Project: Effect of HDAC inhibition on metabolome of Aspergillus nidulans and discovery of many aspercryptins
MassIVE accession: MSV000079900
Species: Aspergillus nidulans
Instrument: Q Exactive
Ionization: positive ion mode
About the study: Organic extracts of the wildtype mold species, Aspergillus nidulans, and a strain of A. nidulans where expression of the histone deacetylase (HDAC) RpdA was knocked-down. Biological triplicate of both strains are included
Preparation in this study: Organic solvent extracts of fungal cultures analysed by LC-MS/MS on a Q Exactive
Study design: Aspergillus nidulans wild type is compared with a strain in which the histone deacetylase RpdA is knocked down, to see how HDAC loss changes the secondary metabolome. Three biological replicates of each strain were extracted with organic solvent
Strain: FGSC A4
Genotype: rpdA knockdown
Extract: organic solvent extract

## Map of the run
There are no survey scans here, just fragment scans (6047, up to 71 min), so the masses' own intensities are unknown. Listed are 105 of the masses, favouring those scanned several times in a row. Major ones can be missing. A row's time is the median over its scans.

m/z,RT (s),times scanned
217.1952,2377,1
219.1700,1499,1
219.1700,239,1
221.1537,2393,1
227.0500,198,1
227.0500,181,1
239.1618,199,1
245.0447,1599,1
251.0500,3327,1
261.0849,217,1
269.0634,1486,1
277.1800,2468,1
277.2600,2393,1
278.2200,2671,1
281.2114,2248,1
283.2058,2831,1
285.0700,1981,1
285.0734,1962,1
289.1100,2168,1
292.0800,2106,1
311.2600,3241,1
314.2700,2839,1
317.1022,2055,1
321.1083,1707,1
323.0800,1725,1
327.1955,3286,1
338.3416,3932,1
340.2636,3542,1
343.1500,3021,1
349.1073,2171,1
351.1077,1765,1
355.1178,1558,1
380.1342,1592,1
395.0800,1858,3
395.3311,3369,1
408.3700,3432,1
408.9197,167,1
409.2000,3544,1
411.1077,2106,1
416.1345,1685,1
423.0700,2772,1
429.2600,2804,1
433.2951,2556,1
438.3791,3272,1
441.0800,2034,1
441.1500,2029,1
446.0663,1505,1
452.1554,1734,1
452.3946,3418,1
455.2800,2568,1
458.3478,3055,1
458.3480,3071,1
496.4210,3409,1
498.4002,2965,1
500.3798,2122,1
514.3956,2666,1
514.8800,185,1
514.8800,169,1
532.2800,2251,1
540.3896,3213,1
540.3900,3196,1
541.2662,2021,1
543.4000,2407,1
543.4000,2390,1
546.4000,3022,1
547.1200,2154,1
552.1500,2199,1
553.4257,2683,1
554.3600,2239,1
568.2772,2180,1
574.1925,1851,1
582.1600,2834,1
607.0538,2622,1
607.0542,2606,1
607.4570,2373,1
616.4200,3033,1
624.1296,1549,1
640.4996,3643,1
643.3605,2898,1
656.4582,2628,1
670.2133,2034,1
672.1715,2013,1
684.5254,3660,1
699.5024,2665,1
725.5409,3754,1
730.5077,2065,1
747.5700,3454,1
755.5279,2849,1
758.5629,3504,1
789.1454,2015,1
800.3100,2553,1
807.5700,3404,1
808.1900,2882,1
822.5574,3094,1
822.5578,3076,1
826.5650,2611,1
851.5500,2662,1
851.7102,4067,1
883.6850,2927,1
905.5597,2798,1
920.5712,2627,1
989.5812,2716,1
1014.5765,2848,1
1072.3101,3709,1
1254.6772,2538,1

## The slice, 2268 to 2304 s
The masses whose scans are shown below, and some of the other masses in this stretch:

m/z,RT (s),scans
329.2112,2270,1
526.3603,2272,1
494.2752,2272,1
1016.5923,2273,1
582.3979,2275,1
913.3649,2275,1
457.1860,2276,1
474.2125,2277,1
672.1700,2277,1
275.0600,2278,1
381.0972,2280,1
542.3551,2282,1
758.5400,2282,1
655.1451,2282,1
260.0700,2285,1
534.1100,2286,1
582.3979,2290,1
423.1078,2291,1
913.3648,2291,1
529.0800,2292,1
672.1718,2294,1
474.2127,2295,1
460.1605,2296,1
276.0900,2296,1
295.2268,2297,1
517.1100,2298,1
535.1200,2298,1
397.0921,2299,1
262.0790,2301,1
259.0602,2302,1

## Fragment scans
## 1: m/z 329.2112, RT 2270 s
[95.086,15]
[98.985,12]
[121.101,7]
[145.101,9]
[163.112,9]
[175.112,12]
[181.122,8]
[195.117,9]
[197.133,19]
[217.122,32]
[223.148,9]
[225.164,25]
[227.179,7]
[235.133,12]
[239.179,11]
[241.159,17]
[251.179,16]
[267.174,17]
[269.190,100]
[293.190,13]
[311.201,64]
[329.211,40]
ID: Composition C21H29O3+; not identified further.
Assigned peaks:
  m/z 95.086 C7H11+
  m/z 121.101 C9H13+
  m/z 145.101 C11H13+
  m/z 163.112 C11H15O+
  m/z 175.112 C12H15O+
  m/z 181.122 C11H17O2+
  m/z 195.117 C15H15+
  m/z 197.133 C15H17+
  m/z 217.122 C14H17O2+
  m/z 223.148 C17H19+
  m/z 225.164 C17H21+
  m/z 227.179 C17H23+
  m/z 235.133 C14H19O3+
  m/z 239.179 C18H23+
  m/z 241.159 C17H21O+
  m/z 251.179 C19H23+
  m/z 267.174 C19H23O+
  m/z 269.190 C19H25O+
  m/z 293.190 C21H25O+
  m/z 311.201 C21H27O2+
  m/z 329.211 precursor

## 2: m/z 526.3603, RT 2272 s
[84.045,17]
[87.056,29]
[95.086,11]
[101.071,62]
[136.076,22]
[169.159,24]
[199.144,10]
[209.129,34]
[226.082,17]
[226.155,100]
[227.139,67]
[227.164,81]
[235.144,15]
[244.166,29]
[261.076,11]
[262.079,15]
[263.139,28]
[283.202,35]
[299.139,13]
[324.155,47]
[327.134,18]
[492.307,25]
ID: Likely formula C26H47N5O6 ([M+H]+, ion C26H48N5O6+).
Assigned peaks:
  m/z 84.045 C4H6NO+
  m/z 87.056 C3H7N2O+
  m/z 95.086 C7H11+
  m/z 101.071 C4H9N2O+
  m/z 136.076 C8H10NO+
  m/z 169.159 C11H21O+
  m/z 199.144 C10H19N2O2+
  m/z 209.129 C11H17N2O2+
  m/z 226.082 C9H12N3O4+
  m/z 226.155 C11H20N3O2+
  m/z 227.139 C11H19N2O3+
  m/z 227.164 C13H23O3+
  m/z 235.144 C13H19N2O2+
  m/z 244.166 C11H22N3O3+
  m/z 261.076 C14H13O5+
  m/z 262.079 C7H12N5O6+
  m/z 263.139 C14H19N2O3+
  m/z 283.202 C15H27N2O3+
  m/z 324.155 C15H22N3O5+

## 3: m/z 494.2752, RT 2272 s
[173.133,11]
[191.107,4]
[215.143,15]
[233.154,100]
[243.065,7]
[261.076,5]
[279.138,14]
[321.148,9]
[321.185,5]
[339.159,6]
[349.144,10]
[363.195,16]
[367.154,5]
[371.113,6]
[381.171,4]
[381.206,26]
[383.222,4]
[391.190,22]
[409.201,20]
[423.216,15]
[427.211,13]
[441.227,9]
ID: Likely formula C26H36O8 ([M+NH4]+, ion C26H40NO8+).
Assigned peaks:
  m/z 173.133 C13H17+
  m/z 191.107 C12H15O2+
  m/z 215.143 C15H19O+
  m/z 233.154 C15H21O2+
  m/z 243.065 C14H11O4+
  m/z 261.076 C14H13O5+
  m/z 381.206 C24H29O4+
  m/z 409.201 C25H29O5+
  m/z 423.216 C26H31O5+
  m/z 427.211 C25H31O6+
  m/z 441.227 C26H33O6+

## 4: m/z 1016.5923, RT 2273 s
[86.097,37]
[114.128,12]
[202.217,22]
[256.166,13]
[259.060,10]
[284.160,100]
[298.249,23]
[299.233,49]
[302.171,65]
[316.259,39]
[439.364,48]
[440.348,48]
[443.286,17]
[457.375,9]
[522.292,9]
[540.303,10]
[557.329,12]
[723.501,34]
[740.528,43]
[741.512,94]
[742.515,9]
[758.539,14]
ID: Small ions: 114.128 C7H16N+, 86.097 C5H12N+. Possible markers: 86.097 (leucine or isoleucine immonium).

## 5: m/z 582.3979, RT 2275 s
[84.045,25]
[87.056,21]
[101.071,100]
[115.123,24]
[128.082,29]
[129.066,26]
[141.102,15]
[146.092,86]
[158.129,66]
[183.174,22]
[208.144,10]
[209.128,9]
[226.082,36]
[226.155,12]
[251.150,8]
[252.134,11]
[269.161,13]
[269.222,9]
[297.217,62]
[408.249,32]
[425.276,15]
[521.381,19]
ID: Small ions: 158.129 C7H16N3O+, 146.092 C5H12N3O2+, 129.066 C5H9N2O2+, 128.082 C5H10N3O+, 115.123 C6H15N2+, 101.071 C4H9N2O+, 87.056 C3H7N2O+, 84.045 C4H6NO+. Possible markers: 84.045 (glutamate or glutamine fragment).

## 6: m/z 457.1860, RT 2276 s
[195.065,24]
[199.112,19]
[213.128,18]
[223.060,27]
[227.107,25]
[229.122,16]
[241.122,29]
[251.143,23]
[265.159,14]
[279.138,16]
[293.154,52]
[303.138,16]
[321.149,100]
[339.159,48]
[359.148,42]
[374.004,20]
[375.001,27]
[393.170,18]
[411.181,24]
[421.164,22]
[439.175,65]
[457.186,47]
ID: Composition C25H29O8+; not identified further.
Assigned peaks:
  m/z 195.065 C10H11O4+
  m/z 199.112 C14H15O+
  m/z 213.128 C15H17O+
  m/z 223.060 C11H11O5+
  m/z 227.107 C15H15O2+
  m/z 229.122 C15H17O2+
  m/z 241.122 C16H17O2+
  m/z 251.143 C18H19O+
  m/z 265.159 C19H21O+
  m/z 293.154 C20H21O2+
  m/z 303.138 C21H19O2+
  m/z 321.149 C21H21O3+
  m/z 339.159 C21H23O4+
  m/z 393.170 C24H25O5+
  m/z 411.181 C24H27O6+
  m/z 439.175 C25H27O7+
  m/z 457.186 precursor
Possible structures for C25H28O8 [M+H]+ (probability):
  Brasilianoid I, C=C1C2(C)OC(=O)C3(O)C(C)OC(=O)C13C1(C)CCC3(C=CC(=O)OC3(C)C)C(C)=C1C2=O, p=11%
  Dehydroaustinol, C=C1C2(C=CC(=O)OC2(C)C)CCC2(C)C13OC14C(=O)OC(C)(C(=C)C12C(=O)OC4C)C3O, p=8%
  not listed, p=81%

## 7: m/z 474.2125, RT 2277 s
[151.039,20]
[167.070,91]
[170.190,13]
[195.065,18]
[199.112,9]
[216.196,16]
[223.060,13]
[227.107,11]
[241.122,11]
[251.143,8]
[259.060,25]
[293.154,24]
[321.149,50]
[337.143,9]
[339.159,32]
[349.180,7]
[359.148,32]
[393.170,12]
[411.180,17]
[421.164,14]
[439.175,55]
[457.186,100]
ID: Likely formula C25H28O8 ([M+NH4]+, ion C25H32NO8+).
Assigned peaks:
  m/z 151.039 C8H7O3+
  m/z 167.070 C9H11O3+
  m/z 170.190 C11H24N+
  m/z 195.065 C10H11O4+
  m/z 199.112 C14H15O+
  m/z 223.060 C11H11O5+
  m/z 227.107 C15H15O2+
  m/z 241.122 C16H17O2+
  m/z 251.143 C18H19O+
  m/z 259.060 C14H11O5+
  m/z 293.154 C20H21O2+
  m/z 321.149 C21H21O3+
  m/z 339.159 C21H23O4+
  m/z 349.180 C23H25O3+
  m/z 393.170 C24H25O5+
  m/z 411.180 C24H27O6+
  m/z 421.164 C25H25O6+
  m/z 439.175 C25H27O7+
  m/z 457.186 C25H29O8+
Possible structures for C25H28O8 [M+NH4]+ (probability):
  Dehydroaustinol, C=C1C2(C=CC(=O)OC2(C)C)CCC2(C)C13OC14C(=O)OC(C)(C(=C)C12C(=O)OC4C)C3O, p=18%
  Brasilianoid I, C=C1C2(C)OC(=O)C3(O)C(C)OC(=O)C13C1(C)CCC3(C=CC(=O)OC3(C)C)C(C)=C1C2=O, p=6%
  C=C1C2(C)CC3C4(C)OC(C5OC56C4=CC(=O)OC6(C)C)C3(C)C13C(=O)OC(C)C3(O)C2=O, p=3%
  not listed, p=73%

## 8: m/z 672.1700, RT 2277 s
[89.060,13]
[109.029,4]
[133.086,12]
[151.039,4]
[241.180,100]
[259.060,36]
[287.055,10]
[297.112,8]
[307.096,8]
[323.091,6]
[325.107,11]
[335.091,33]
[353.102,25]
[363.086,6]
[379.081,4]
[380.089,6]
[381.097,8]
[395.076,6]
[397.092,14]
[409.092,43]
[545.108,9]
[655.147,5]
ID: Small ions: 133.086 C6H13O3+, 89.060 C4H9O2+. Formula candidates: C35H30NO13+ 0.15.

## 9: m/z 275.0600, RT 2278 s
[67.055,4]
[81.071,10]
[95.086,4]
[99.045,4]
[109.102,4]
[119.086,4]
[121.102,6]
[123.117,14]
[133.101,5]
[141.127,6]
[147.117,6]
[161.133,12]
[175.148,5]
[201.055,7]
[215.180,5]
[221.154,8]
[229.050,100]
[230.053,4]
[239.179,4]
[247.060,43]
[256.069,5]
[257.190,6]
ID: Small ions: 123.117 C9H15+, 121.102 C9H13+, 81.071 C6H9+.

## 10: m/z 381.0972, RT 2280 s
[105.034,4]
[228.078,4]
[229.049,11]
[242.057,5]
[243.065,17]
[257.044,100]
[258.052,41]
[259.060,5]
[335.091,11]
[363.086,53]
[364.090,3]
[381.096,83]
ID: Composition C21H17O7+; not identified further.
Assigned peaks:
  m/z 105.034 C7H5O+
  m/z 229.049 C13H9O4+
  m/z 243.065 C14H11O4+
  m/z 257.044 C14H9O5+
  m/z 258.052 C14H10O5+•
  m/z 259.060 C14H11O5+
  m/z 335.091 C20H15O5+
  m/z 363.086 C21H15O6+
  m/z 381.096 precursor

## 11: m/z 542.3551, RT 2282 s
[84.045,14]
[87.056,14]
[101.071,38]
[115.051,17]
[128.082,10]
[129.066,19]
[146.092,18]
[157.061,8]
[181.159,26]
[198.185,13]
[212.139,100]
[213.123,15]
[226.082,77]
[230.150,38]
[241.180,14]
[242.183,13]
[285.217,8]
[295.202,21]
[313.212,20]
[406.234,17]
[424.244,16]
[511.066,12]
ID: [M+H]+ of C26H47N5O7; a weak lead is CCCCCCCCCC(O)CC(=O)NC(CC(N)=O)C(=O)NC(CCC(N)=O)C(=O)NC(C=O)C(C)C or something close to it. Likely class: Carboxylic acids and derivatives.
Assigned peaks:
  m/z 84.045 C4H6NO+
  m/z 87.056 C3H7N2O+
  m/z 101.071 C4H9N2O+
  m/z 115.051 C4H7N2O2+
  m/z 128.082 C5H10N3O+
  m/z 129.066 C5H9N2O2+
  m/z 146.092 C5H12N3O2+
  m/z 157.061 C6H9N2O3+
  m/z 181.159 C12H21O+
  m/z 198.185 C12H24NO+
  m/z 212.139 C10H18N3O2+
  m/z 213.123 C10H17N2O3+
  m/z 226.082 C9H12N3O4+
  m/z 230.150 C10H20N3O3+
  m/z 241.180 C14H25O3+
  m/z 285.217 C15H29N2O3+
  m/z 295.202 C16H27N2O3+
  m/z 424.244 C21H34N3O6+
Possible structures for C26H47N5O7 [M+H]+ (probability):
  CCCCCCCCCC(O)CC(=O)NC(CC(N)=O)C(=O)NC(CCC(N)=O)C(=O)NC(C=O)C(C)C, p=37%
  not listed, p=63%

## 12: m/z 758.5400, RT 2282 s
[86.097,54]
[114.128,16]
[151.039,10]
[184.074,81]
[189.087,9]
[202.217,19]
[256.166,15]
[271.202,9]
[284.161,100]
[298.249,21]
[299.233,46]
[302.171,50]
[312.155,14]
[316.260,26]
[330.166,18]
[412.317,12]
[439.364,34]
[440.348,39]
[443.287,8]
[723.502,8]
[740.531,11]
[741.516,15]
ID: Precursor loses NH3 to 741.516, H2O to 740.531. Small ions: 114.128 C7H16N+, 86.097 C5H12N+.

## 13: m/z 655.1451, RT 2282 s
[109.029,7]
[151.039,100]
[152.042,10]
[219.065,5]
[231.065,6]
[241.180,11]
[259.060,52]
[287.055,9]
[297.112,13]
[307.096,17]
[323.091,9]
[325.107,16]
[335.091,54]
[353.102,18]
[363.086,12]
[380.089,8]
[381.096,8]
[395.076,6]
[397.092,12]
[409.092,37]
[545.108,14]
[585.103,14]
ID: Tentative composition C35H27O13+.
Assigned peaks:
  m/z 109.029 C6H5O2+
  m/z 151.039 C8H7O3+
  m/z 219.065 C12H11O4+
  m/z 231.065 C13H11O4+
  m/z 259.060 C14H11O5+
  m/z 287.055 C15H11O6+
  m/z 297.112 C18H17O4+
  m/z 307.096 C19H15O4+
  m/z 323.091 C19H15O5+
  m/z 325.107 C19H17O5+
  m/z 335.091 C20H15O5+
  m/z 353.102 C20H17O6+
  m/z 397.092 C21H17O8+
  m/z 409.092 C22H17O8+
  m/z 545.108 C29H21O11+
  m/z 585.103 C31H21O12+

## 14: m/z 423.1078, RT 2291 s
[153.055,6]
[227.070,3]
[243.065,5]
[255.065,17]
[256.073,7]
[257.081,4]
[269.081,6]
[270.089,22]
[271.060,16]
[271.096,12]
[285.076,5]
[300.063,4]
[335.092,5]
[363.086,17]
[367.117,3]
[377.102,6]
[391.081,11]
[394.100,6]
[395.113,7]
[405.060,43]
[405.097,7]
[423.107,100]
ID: Composition C23H19O8+; not identified further.
Assigned peaks:
  m/z 153.055 C8H9O3+
  m/z 227.070 C14H11O3+
  m/z 243.065 C14H11O4+
  m/z 255.065 C15H11O4+
  m/z 256.073 C15H12O4+•
  m/z 257.081 C15H13O4+
  m/z 269.081 C16H13O4+
  m/z 270.089 C16H14O4+•
  m/z 271.060 C15H11O5+
  m/z 271.096 C16H15O4+
  m/z 335.092 C20H15O5+
  m/z 363.086 C21H15O6+
  m/z 377.102 C22H17O6+
  m/z 391.081 C22H15O7+
  m/z 395.113 C22H19O7+
  m/z 423.107 precursor

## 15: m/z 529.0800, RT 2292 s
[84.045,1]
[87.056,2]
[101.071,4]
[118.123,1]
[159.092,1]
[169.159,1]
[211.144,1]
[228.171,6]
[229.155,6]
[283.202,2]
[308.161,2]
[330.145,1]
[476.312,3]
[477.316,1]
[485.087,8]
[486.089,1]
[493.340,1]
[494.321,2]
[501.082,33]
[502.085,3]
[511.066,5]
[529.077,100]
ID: Small ions: 101.071 C4H9N2O+, 87.056 C3H7N2O+.

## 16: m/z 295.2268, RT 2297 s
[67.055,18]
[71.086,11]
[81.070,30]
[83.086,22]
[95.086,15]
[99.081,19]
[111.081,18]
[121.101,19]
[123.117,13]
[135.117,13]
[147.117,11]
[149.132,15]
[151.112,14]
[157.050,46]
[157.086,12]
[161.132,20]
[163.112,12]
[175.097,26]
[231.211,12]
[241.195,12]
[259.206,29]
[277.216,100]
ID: Composition C18H31O3+; not identified further.
Assigned peaks:
  m/z 67.055 C5H7+
  m/z 71.086 C5H11+
  m/z 81.070 C6H9+
  m/z 83.086 C6H11+
  m/z 95.086 C7H11+
  m/z 99.081 C6H11O+
  m/z 111.081 C7H11O+
  m/z 121.101 C9H13+
  m/z 123.117 C9H15+
  m/z 135.117 C10H15+
  m/z 147.117 C11H15+
  m/z 149.132 C11H17+
  m/z 151.112 C10H15O+
  m/z 157.086 C8H13O3+
  m/z 161.132 C12H17+
  m/z 163.112 C11H15O+
  m/z 231.211 C17H27+
  m/z 241.195 C18H25+
  m/z 259.206 C18H27O+

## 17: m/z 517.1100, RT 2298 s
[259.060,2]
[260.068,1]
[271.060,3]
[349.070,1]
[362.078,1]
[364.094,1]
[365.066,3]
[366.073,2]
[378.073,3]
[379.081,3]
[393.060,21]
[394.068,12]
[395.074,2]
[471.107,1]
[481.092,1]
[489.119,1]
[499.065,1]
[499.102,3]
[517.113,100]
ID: Precursor loses H2O to 499.102. Formula candidates: C21H26O13P+ 0.51; C26H22NaO10+ 0.30; C15H27N4O12P2+ 0.10. Top candidate: [M+H]+ of C21H25O13P. If C21H26O13P+: fragments: 499.102 C21H24O12P+, 489.119 C20H26O12P+, 481.092 C21H22O11P+, 471.107 C20H24O11P+, 393.060 C14H18O11P+, 379.081 C14H20O10P+, 349.070 C13H18O9P+, 271.060 C15H11O5+, 259.060 C14H11O5+.

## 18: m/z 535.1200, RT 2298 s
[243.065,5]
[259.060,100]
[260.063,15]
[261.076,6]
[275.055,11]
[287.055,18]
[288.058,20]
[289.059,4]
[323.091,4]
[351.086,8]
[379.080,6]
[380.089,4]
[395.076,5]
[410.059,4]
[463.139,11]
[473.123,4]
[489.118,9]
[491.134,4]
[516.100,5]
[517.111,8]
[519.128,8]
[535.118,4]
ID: Formula candidates: C24H27N2O8S2+ 0.32.

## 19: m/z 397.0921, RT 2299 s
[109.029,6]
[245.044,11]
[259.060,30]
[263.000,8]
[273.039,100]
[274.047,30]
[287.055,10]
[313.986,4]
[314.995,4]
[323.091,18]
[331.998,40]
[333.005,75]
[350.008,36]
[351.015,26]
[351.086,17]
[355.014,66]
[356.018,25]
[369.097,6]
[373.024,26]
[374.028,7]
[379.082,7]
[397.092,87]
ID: Tentative composition C21H17O8+.

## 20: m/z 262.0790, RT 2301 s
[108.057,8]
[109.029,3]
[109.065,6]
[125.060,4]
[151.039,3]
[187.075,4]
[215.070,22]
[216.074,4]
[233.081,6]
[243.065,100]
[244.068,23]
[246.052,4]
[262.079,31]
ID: Likely calcium adduct ion: CaC9H20NO3S+.

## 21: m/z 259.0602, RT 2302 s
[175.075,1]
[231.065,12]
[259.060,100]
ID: Composition C14H11O5+; not identified further. Possibly formed in the source.
Assigned peaks:
  m/z 175.075 C11H11O2+
  m/z 231.065 C13H11O4+
  m/z 259.060 precursor

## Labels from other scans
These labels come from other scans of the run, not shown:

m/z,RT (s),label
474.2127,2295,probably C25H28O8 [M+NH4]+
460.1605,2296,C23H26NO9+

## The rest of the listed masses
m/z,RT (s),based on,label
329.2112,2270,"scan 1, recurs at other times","C21H29O3+ (perhaps background, or a peak's tail)"
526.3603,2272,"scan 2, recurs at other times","probably C26H47N5O6 [M+H]+ (perhaps background, or a peak's tail)"
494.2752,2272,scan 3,probably C26H36O8 [M+NH4]+
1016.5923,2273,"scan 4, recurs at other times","unknown (perhaps background, or a peak's tail)"
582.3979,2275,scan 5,unknown
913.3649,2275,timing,probably [2M+H]+ of the molecule that gives 474.2125 (C25H28O8)
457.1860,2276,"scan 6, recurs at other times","C25H29O8+ (perhaps background, or a peak's tail)"
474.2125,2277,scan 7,probably C25H28O8 [M+NH4]+
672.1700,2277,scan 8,unknown
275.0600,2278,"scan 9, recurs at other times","unknown (perhaps background, or a peak's tail)"
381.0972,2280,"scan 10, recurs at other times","C21H17O7+ (perhaps background, or a peak's tail)"
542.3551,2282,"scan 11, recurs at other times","tentatively CCCCCCCCCC(O)CC(=O)NC(CC(N)=O)C(=O)NC(CCC(N)=O)C(=O)NC(C=O)C(C)C or an isomer, C26H47N5O7 [M+H]+ (perhaps background, or a peak's tail)"
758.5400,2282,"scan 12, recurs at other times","unknown (perhaps background, or a peak's tail)"
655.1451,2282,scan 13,tentatively C35H27O13+
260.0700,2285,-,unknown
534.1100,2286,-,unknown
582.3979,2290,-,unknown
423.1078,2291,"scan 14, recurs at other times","C23H19O8+ (perhaps background, or a peak's tail)"
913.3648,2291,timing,probably [2M+H]+ of the molecule that gives 474.2127 (C25H28O8)
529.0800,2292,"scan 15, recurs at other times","unknown (perhaps background, or a peak's tail)"
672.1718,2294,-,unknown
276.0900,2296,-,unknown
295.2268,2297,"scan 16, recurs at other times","C18H31O3+ (perhaps background, or a peak's tail)"
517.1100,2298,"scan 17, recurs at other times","unknown (perhaps background, or a peak's tail)"
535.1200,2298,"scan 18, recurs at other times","unknown (perhaps background, or a peak's tail)"
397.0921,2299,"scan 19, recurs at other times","tentatively C21H17O8+ (perhaps background, or a peak's tail)"
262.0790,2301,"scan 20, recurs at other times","probably a calcium adduct ion (perhaps background, or a peak's tail)"
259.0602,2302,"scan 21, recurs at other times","C14H11O5+ (perhaps background, or a peak's tail)"

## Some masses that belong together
- At 2277 s, 2 masses probably come from one molecule, C25H28O8: 474.2125 [M+NH4]+ and 913.3649 [2M+H]+.
- At 2295 s, 2 masses probably come from one molecule, C25H28O8: 474.2127 [M+NH4]+ and 913.3648 [2M+H]+.